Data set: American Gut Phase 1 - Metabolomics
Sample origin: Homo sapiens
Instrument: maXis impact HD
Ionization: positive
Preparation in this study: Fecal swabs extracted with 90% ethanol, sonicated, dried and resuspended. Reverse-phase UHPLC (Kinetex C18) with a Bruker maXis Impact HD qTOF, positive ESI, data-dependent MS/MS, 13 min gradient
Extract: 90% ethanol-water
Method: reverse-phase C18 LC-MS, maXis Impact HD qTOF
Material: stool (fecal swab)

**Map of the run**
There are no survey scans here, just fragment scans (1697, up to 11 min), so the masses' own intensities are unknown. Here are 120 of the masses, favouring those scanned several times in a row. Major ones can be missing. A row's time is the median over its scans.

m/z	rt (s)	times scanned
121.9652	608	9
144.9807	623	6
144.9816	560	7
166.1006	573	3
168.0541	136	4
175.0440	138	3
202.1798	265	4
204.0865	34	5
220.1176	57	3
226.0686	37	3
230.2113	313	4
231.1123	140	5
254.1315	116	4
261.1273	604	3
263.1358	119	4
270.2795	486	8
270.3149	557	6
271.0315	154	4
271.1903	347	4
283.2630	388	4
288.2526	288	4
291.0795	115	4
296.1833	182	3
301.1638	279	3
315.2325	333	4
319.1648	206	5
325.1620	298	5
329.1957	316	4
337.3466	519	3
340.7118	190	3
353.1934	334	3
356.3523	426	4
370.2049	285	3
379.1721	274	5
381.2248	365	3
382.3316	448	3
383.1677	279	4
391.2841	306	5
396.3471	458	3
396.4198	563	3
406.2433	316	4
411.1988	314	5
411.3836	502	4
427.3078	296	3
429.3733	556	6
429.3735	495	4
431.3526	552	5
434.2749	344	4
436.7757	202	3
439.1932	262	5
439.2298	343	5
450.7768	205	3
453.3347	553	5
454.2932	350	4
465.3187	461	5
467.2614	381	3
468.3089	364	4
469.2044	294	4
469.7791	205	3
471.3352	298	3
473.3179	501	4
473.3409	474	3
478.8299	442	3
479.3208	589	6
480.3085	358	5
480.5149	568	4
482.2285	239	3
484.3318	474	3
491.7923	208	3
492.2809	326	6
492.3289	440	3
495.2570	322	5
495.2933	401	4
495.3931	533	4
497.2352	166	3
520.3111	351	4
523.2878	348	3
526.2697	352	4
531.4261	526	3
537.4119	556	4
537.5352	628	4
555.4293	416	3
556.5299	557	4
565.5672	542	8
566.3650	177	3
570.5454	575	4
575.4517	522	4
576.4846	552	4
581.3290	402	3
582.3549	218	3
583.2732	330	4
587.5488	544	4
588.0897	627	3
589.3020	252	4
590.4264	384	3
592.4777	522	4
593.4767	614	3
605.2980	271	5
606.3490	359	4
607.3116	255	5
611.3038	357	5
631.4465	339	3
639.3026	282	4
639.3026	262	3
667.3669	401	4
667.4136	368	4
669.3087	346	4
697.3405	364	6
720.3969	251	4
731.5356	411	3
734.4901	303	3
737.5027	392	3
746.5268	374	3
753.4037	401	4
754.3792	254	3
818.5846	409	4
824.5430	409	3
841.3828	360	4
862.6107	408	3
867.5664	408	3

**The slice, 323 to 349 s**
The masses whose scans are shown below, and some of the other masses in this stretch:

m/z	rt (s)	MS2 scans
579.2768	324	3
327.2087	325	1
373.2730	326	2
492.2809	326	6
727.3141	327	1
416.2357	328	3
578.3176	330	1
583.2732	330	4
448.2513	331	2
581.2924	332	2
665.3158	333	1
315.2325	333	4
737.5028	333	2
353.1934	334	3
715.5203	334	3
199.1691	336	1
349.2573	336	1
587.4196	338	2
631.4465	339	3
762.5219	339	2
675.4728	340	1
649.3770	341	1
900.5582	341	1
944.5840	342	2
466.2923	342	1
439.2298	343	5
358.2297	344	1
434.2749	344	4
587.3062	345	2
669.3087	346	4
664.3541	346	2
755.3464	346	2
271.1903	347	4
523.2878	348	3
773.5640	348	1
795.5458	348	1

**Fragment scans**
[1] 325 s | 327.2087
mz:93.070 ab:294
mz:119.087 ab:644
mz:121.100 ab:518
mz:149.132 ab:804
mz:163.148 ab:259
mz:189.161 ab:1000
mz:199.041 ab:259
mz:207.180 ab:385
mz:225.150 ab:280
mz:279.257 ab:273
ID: By mass alone: 163.148 C12H19+, 149.132 C11H17+, 93.070 C7H9+. No confident formula. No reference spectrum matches.

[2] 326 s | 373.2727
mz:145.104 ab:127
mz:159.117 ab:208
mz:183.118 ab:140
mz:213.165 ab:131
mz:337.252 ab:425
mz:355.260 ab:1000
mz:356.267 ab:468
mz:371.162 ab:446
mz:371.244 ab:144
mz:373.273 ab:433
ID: Best ion formula, uncertain: C24H37O3+.

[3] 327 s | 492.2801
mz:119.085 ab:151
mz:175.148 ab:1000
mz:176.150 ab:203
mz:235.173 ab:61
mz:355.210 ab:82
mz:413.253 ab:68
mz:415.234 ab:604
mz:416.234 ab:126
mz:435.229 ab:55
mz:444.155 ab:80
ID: C23H42NO10+; most likely C23H38O10 as [M+NH4]+. No structure assigned. This scan alone may not settle the call. (p = 0.87).
Peaks:
  m/z 119.085 C9H11+
  m/z 175.148 C13H19+
  m/z 355.210 C19H31O6+
  m/z 413.253 C22H37O7+ loss of CH5NO3

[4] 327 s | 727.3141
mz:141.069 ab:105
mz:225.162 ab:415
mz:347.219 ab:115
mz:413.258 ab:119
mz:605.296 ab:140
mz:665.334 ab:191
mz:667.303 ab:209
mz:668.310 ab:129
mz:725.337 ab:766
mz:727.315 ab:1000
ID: Best ion formula, uncertain: C33H52NaO16+. This scan alone may not settle the call.

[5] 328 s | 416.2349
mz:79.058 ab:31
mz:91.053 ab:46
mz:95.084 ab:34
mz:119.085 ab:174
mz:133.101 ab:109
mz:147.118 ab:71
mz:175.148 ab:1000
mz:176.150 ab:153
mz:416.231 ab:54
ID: Tentatively Cc1cc(C(C)(C)C)cc(C)c1CN1CCN(c2ccc(S(N)(=O)=O)cc2)CC1 (C23H33N3O2S, [M+H]+). (p = 0.51).
Peaks:
  m/z 91.053 C7H7+
  m/z 119.085 C9H11+
  m/z 133.101 C10H13+
  m/z 175.148 C13H19+
  m/z 416.231 C23H34N3O2S+ (precursor)
Ranked candidates for C23H33N3O2S [M+H]+:
  Cc1cc(C(C)(C)C)cc(C)c1CN1CCN(c2ccc(S(N)(=O)=O)cc2)CC1 0.51
  something else 0.49

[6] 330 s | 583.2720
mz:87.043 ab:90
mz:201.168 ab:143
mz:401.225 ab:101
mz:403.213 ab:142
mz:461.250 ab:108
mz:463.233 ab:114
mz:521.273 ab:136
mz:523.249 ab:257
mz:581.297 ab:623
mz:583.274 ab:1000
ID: Best ion formula, uncertain: C27H44NaO12+. This scan alone may not settle the call.

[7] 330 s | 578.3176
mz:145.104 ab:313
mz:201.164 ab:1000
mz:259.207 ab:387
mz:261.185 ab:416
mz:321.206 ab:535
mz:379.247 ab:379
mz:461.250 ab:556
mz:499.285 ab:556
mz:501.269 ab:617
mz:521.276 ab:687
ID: Best ion formula, uncertain: C27H48NO12+. This scan alone may not settle the call.

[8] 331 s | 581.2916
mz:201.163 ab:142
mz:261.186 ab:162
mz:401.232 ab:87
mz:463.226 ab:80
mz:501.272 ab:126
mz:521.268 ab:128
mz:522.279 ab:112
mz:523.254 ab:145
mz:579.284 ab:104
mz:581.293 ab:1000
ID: Best ion formula, uncertain: C28H46NaO11+. This scan alone may not settle the call.

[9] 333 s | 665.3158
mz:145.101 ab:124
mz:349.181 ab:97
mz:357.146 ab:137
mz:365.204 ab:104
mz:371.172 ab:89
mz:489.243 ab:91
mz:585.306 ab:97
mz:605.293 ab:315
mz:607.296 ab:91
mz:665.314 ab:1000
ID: Best ion formula, uncertain: C32H50NaO13+. This scan alone may not settle the call.

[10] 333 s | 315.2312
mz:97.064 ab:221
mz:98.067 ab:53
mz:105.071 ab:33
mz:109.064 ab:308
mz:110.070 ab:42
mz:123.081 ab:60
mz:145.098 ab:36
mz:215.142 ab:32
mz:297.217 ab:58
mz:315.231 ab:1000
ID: C21H31O2+; most likely C21H30O2 as [M+H]+. No structure assigned. This scan alone may not settle the call. (p = 0.84).
Peaks:
  m/z 97.064 C6H9O+
  m/z 109.064 C7H9O+
  m/z 215.142 C15H19O+
  m/z 315.231 C21H31O2+ (precursor)
Ranked candidates for C21H30O2 [M+H]+:
  progesterone, CC(=O)C1CCC2C3CCC4=CC(=O)CCC4(C)C3CCC12C 0.32
  CCC1CC2C3CCC(=O)C3(C)CCC2C2(C)CCC(=O)C=C12 0.08
  CC=C1C(O)CC2C3CCC4=CC(=O)CCC4(C)C3CCC12C 0.04
  Vinyltestosterone, C=CC1(O)CCC2C3CCC4=CC(=O)CCC4(C)C3CCC21C 0.03
  CC12CCC(=O)C=C1CCC1C2CCC2(C)C1CCC21CC1O 0.03
  something else 0.50

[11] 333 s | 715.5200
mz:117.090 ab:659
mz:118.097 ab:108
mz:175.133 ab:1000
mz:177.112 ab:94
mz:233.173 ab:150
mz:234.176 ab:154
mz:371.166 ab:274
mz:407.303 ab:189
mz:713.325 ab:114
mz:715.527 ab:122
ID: Composition C36H75O13+; not identified further. This scan alone may not settle the call.

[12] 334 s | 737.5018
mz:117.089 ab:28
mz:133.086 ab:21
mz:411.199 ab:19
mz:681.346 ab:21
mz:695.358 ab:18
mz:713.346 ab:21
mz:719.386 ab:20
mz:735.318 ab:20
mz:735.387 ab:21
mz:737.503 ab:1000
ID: Composition C36H74NaO13+; not identified further. Another ion of the same compound would help confirm this.

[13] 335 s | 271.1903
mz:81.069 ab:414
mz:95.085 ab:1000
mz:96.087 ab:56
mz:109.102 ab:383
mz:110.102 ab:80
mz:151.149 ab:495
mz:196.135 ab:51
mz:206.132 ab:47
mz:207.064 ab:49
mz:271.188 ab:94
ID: C15H27O4+; most likely C15H26O4 as [M+H]+. No structure assigned. This scan alone may not settle the call. (p = 0.88).
Peaks:
  m/z 81.069 C6H9+
  m/z 95.085 C7H11+
  m/z 271.188 C15H27O4+ (precursor)

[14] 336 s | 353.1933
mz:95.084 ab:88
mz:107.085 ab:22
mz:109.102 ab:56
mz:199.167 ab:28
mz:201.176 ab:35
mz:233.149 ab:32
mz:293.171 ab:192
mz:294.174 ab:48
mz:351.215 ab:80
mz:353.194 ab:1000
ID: C17H30NaO6+; most likely C17H30O6 as [M+Na]+. No structure assigned. (p = 0.73).
Peaks:
  m/z 95.084 C7H11+
  m/z 107.085 C8H11+
  m/z 109.102 C8H13+
  m/z 293.171 C15H26NaO4+ loss of C2H4O2
  m/z 353.194 C17H30NaO6+ (precursor)

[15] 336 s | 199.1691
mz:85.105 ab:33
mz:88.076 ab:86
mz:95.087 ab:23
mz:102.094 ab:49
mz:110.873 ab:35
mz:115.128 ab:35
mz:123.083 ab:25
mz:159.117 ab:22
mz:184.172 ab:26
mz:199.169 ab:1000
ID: C12H23O2+; most likely C12H22O2 as [M+H]+. No structure assigned.

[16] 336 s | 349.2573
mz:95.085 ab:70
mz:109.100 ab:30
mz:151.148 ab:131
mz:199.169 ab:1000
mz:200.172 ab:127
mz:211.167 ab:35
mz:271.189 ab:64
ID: Likely 2-[2-[2-(2-hydroxyethoxy)ethoxy]ethoxy]ethyl decanoate, CCCCCCCCCC(=O)OCCOCCOCCOCCO (C18H36O6, [M+H]+). (p = 0.71). Class: Fatty Acyls.
Peaks:
  m/z 95.085 C7H11+
  m/z 151.148 C11H19+
  m/z 199.169 C12H23O2+
  m/z 271.189 C15H27O4+
Ranked candidates for C18H36O6 [M+H]+:
  2-[2-[2-(2-hydroxyethoxy)ethoxy]ethoxy]ethyl decanoate, CCCCCCCCCC(=O)OCCOCCOCCOCCO 0.71
  something else 0.29

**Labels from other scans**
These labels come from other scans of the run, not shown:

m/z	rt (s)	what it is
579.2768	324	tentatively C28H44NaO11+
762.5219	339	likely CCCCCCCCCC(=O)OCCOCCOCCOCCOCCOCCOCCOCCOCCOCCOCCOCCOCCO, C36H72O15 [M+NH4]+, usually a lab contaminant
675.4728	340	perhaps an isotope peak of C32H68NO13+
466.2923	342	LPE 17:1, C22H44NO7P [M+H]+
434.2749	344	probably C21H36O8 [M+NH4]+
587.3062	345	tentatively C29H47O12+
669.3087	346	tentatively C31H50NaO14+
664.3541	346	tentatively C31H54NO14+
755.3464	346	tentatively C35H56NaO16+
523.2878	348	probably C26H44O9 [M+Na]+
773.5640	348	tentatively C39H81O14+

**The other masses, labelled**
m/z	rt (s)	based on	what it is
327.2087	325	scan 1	unlabelled
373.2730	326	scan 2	tentatively C24H37O3+
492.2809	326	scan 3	probably C23H38O10 [M+NH4]+
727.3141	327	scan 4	tentatively C33H52NaO16+
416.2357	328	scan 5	tentatively Cc1cc(C(C)(C)C)cc(C)c1CN1CCN(c2ccc(S(N)(=O)=O)cc2)CC1, C23H33N3O2S [M+H]+
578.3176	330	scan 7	tentatively C27H48NO12+
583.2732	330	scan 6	tentatively C27H44NaO12+
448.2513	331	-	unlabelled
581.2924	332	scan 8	tentatively C28H46NaO11+
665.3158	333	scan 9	tentatively C32H50NaO13+
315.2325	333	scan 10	probably C21H30O2 [M+H]+
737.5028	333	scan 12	probably C36H74NaO13+
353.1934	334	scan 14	probably C17H30O6 [M+Na]+
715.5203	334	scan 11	probably C36H75O13+
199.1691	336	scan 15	probably C12H22O2 [M+H]+
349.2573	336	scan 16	likely 2-[2-[2-(2-hydroxyethoxy)ethoxy]ethoxy]ethyl decanoate, C18H36O6 [M+H]+, usually a lab contaminant
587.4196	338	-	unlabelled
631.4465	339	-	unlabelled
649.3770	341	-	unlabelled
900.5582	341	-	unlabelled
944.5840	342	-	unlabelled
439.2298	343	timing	probably [M+Na]+ of the molecule that gives 434.2749 (C21H36O8)
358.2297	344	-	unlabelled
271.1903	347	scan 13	probably C15H26O4 [M+H]+
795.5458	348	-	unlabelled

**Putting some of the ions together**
- At 344 s, 2 masses probably come from one molecule, C21H36O8: 434.2749 [M+NH4]+ and 439.2298 [M+Na]+.